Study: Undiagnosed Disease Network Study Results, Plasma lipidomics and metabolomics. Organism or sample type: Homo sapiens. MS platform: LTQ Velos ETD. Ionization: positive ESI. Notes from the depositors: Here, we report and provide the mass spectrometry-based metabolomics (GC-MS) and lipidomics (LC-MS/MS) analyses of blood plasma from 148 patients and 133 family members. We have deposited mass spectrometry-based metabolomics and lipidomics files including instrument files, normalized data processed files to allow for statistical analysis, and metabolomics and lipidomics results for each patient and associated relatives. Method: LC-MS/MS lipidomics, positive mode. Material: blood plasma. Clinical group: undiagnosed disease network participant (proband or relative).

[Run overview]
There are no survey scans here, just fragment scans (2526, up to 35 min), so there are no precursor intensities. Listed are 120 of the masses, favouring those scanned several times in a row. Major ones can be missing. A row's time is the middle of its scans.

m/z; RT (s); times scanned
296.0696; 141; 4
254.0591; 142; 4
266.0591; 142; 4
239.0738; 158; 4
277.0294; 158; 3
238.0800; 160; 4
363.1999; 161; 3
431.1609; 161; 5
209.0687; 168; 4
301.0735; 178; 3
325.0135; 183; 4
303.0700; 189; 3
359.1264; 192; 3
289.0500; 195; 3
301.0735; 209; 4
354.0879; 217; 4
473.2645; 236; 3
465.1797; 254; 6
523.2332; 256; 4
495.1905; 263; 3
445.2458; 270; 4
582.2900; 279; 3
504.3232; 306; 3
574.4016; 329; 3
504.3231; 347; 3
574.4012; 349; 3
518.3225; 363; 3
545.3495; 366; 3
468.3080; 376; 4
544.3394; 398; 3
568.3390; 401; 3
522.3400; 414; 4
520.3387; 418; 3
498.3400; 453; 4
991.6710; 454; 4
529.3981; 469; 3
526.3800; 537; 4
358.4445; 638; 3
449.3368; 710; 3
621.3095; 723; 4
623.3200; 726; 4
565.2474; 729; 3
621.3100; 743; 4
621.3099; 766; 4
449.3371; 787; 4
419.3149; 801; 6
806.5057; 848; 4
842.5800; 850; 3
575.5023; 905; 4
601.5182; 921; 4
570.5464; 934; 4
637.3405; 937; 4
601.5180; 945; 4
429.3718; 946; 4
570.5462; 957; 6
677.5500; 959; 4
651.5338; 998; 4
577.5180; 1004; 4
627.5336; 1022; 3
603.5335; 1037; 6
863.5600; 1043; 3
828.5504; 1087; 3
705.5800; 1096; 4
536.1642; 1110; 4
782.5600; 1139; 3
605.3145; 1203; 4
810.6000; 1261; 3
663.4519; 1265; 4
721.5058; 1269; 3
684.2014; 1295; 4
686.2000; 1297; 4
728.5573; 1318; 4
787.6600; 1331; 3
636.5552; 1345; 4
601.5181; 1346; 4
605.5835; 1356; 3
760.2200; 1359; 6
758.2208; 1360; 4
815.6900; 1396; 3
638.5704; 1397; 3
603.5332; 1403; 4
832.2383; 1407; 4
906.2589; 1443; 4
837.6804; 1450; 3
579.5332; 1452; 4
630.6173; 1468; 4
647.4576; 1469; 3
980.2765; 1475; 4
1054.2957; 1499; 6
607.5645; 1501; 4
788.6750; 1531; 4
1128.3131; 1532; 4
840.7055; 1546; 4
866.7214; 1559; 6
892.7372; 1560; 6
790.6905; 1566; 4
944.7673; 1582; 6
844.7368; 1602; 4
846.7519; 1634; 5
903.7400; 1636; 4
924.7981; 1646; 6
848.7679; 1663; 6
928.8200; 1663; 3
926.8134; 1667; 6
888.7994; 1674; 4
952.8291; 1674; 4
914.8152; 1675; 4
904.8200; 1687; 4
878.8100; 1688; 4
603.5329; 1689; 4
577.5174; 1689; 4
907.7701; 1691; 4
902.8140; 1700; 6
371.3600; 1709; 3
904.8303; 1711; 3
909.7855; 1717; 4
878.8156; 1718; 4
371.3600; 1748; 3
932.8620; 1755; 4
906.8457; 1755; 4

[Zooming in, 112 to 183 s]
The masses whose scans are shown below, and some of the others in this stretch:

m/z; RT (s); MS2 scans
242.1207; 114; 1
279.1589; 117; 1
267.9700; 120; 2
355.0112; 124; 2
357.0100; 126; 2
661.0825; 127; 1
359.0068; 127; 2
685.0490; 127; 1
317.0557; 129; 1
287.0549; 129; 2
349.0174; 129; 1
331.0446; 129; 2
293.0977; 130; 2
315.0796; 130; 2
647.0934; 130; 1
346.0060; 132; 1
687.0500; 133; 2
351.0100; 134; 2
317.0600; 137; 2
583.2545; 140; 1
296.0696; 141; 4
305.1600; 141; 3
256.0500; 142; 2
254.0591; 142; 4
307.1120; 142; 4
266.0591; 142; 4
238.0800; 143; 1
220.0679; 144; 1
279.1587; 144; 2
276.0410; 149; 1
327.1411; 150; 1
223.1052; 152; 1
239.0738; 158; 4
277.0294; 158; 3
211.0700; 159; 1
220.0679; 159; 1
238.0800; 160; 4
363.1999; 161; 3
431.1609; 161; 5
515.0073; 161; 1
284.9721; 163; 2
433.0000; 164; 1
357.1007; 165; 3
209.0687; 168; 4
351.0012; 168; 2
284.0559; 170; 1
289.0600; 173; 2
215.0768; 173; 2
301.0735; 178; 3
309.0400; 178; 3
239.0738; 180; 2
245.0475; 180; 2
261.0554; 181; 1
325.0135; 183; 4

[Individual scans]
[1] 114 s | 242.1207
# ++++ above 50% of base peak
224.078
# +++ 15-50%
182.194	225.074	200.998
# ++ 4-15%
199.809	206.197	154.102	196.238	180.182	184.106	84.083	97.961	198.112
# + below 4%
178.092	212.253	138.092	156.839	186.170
Tentative composition C12H20NO2S+. This scan alone may not settle the call. Some main peaks are unassigned, so the spectrum may be mixed.

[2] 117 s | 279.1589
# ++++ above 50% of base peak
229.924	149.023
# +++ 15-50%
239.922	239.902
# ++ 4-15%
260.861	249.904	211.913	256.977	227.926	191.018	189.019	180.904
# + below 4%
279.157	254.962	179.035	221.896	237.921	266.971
Tentative composition C16H23O4+. Some main peaks are unassigned, so the spectrum may be mixed.

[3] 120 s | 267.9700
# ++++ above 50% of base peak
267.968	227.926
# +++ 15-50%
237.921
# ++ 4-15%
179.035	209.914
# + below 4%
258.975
Reads as inorganic or metal-containing ion.

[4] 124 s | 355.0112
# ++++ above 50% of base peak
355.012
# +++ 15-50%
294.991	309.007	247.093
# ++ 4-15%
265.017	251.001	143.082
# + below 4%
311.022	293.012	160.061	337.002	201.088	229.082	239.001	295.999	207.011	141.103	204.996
Losses from the precursor: CH2O2 to 309.007, C2H4O2 to 294.991. Fragments with one fitting formula: 143.082 C6H11N2O2+. No confident formula. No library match.

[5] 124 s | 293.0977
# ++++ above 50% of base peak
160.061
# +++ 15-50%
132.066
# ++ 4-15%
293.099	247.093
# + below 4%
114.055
[M+H]+ of C10H16N2O8: EDTA, O=C(O)CN(CCN(CC(=O)O)CC(=O)O)CC(=O)O. Likely class: Carboxylic acids and derivatives.
Peak formulas, by exact mass:
- m/z 132.066 C5H10NO3+
- m/z 160.061 C6H10NO4+ (*CCN(CC(=O)O)CC(=O)O)
- m/z 247.093 C9H15N2O6+ (CH2O2 lost)
- m/z 293.099 precursor
Structure candidates for C10H16N2O8 [M+H]+, most likely first:
- EDTA, O=C(O)CN(CCN(CC(=O)O)CC(=O)O)CC(=O)O (0.94)
- none of these (0.06)

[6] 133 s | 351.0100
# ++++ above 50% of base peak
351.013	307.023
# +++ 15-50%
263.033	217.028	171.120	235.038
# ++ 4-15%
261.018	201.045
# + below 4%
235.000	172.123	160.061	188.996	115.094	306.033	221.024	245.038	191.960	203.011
Reads as iron adduct ion (FeC12H16O7Na+).

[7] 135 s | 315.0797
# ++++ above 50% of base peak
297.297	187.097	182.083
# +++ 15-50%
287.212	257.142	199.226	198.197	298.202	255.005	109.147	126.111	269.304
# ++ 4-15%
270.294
Comes out with scan 5, and together they fit one molecule, C10H16N2O8, as [M+H]+ there and [M+Na]+ here. So this ion is probably C10H16N2NaO8+.

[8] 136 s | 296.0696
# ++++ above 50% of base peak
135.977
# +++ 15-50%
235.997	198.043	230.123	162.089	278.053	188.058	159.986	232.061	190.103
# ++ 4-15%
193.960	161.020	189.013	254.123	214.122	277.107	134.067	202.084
Ion formula C12H14N3O4S+; adduct and structure open. This scan alone may not settle the call. Some main peaks are unassigned, so the spectrum may be mixed.

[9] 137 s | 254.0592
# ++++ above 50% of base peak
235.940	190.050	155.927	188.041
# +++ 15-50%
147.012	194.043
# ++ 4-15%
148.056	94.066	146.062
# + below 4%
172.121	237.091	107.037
Ion formula C10H12N3O3S+; adduct and structure open. This scan alone may not settle the call.

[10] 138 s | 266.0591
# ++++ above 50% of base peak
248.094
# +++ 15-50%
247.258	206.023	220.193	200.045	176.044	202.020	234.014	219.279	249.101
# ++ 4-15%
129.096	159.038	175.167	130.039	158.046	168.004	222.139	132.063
Ion formula C11H12N3O3S+; adduct and structure open. This scan alone may not settle the call. Some main peaks are unassigned, so the spectrum may be mixed.

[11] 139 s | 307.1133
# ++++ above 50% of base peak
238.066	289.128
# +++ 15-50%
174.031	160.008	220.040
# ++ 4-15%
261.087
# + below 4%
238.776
Ion formula C11H19N2O8+; adduct and structure open. This scan alone may not settle the call. Some main peaks are unassigned, so the spectrum may be mixed.

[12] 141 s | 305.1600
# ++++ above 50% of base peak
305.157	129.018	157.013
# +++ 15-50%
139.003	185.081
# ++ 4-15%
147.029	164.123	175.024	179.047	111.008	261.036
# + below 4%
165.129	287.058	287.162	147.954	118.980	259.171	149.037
Fragments with one fitting formula: 129.018 C5H5O4+. No confident formula. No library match.

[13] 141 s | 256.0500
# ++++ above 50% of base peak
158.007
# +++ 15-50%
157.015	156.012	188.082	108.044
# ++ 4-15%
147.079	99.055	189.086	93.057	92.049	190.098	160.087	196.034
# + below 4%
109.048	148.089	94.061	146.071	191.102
Fragments with one fitting formula: 160.087 C9H10N3+, 108.044 C6H6NO+, 99.055 C4H7N2O+, 92.049 C6H6N+. No confident formula. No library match.

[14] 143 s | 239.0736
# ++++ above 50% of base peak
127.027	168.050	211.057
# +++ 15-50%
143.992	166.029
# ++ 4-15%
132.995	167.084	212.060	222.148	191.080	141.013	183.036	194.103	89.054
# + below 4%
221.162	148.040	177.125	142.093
Tentative composition C10H9F2N4O+. This scan alone may not settle the call. Some main peaks are unassigned, so the spectrum may be mixed.

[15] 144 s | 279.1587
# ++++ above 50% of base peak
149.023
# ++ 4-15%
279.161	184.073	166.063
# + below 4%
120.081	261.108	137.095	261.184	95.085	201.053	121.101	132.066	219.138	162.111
C16H23O4+; most likely C16H22O4 as [M+H]+. No structure assigned. Likely class: Benzene and substituted derivatives.
Peak formulas, by exact mass:
- m/z 149.023 C8H5O3+
- m/z 279.161 precursor

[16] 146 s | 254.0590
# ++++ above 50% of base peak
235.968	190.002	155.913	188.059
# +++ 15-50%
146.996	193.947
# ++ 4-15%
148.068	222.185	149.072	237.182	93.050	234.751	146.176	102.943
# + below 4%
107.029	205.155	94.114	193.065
Ion formula C10H12N3O3S+; adduct and structure open. This scan alone may not settle the call. Some main peaks are unassigned, so the spectrum may be mixed.

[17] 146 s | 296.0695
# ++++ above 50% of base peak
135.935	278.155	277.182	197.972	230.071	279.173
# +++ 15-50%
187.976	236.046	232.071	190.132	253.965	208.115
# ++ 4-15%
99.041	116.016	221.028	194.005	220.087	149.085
Ion formula C12H14N3O4S+; adduct and structure open. This scan alone may not settle the call. Some main peaks are unassigned, so the spectrum may be mixed.

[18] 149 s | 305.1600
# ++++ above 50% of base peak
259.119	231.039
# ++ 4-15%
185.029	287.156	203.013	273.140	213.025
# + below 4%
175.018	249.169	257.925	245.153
Tentative composition C14H25O7+. This scan alone may not settle the call. Some main peaks are unassigned, so the spectrum may be mixed.

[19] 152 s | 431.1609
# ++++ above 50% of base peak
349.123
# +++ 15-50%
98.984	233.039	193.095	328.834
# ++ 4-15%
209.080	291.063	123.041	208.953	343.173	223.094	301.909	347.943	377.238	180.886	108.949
Candidate ion formulas, none certain: C16H28N2NaO10+ 0.09. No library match.

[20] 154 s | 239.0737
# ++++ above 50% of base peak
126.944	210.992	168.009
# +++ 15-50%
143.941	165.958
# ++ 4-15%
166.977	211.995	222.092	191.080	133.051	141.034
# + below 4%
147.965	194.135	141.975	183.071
Ion formula C10H9F2N4O+; adduct and structure open. This scan alone may not settle the call. Some main peaks are unassigned, so the spectrum may be mixed.

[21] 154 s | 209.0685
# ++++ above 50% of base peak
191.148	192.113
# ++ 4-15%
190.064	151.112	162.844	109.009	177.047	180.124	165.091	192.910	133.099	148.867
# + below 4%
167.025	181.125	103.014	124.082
No confident formula. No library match.

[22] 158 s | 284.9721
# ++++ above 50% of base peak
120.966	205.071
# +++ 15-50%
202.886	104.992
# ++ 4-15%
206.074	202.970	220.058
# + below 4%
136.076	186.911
Reads as salt cluster ion (C6H9O6Na3K+). This scan alone may not settle the call.

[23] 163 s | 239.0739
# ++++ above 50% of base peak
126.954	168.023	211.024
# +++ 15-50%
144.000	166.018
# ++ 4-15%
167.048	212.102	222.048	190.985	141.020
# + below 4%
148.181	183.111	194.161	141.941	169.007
Ion formula C10H9F2N4O+; adduct and structure open. This scan alone may not settle the call. Some main peaks are unassigned, so the spectrum may be mixed.

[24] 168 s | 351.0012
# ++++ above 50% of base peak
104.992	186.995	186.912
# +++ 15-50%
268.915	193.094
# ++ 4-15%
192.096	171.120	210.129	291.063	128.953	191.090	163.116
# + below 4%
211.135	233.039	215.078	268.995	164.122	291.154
Reads as salt cluster ion (C8H12O8Na5+).

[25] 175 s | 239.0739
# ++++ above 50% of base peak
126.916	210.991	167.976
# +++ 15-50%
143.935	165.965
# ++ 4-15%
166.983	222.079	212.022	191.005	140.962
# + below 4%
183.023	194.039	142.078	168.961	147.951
Tentative composition C10H9F2N4O+. This scan alone may not settle the call. Some main peaks are unassigned, so the spectrum may be mixed.

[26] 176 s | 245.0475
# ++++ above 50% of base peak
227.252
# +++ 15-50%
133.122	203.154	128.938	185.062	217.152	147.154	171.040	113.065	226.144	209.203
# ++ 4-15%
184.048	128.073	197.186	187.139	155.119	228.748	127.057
Fragments with one fitting formula: 171.040 C6H7N2O4+. No confident formula. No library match.

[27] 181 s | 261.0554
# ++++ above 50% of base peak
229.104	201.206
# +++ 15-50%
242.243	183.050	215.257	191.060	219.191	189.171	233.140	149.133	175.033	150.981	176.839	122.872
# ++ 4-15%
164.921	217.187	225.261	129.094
Tentative composition C10H8F2N4NaO+. Another ion of the same compound would help confirm this. Some main peaks are unassigned, so the spectrum may be mixed.

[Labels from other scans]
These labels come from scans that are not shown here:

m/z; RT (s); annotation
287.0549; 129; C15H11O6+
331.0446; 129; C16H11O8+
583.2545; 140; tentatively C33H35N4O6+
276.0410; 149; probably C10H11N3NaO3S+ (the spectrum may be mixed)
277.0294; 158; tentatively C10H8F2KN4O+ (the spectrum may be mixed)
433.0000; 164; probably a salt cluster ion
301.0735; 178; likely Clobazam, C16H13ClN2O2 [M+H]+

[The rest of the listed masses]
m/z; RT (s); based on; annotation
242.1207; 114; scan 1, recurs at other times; tentatively C12H20NO2S+ (the spectrum may be mixed) (perhaps background, or a peak's tail)
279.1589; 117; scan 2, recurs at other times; tentatively C16H23O4+ (the spectrum may be mixed) (perhaps background, or a peak's tail)
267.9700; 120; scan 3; probably an inorganic or metal-containing ion
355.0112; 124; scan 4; unknown
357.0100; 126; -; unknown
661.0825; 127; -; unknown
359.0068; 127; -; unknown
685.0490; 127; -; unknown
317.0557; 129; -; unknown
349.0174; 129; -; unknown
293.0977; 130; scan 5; EDTA, C10H16N2O8 [M+H]+, usually a lab contaminant
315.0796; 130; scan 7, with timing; probably [M+Na]+ of the molecule that gives 293.0977 (EDTA), usually a lab contaminant
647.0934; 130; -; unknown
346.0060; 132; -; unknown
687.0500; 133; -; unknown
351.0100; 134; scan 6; probably an iron adduct ion
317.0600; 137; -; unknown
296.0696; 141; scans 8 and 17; probably C12H14N3O4S+ (the spectrum may be mixed)
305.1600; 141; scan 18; tentatively C14H25O7+ (the spectrum may be mixed)
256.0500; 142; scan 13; unknown
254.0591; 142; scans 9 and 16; probably C10H12N3O3S+
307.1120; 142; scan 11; probably C11H19N2O8+ (the spectrum may be mixed)
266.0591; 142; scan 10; probably C11H12N3O3S+ (the spectrum may be mixed)
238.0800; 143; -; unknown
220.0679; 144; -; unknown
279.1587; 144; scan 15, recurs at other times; probably C16H22O4 [M+H]+ (perhaps background, or a peak's tail)
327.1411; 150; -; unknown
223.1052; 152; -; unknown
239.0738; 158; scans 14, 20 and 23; tentatively C10H9F2N4O+ (the spectrum may be mixed)
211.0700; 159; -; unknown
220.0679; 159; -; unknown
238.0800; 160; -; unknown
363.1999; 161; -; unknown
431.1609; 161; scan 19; unknown
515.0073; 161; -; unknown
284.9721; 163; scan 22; probably a salt cluster ion
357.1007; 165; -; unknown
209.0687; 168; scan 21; unknown
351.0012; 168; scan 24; probably a salt cluster ion
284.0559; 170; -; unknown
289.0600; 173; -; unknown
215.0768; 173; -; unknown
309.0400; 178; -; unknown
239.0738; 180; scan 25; tentatively C10H9F2N4O+ (the spectrum may be mixed)
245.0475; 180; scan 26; unknown
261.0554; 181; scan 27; tentatively C10H8F2N4NaO+ (the spectrum may be mixed)
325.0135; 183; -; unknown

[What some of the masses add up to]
- At 130 s, 2 masses probably come from one molecule, EDTA (C10H16N2O8), usually a lab contaminant: 293.0977 [M+H]+ and 315.0796 [M+Na]+.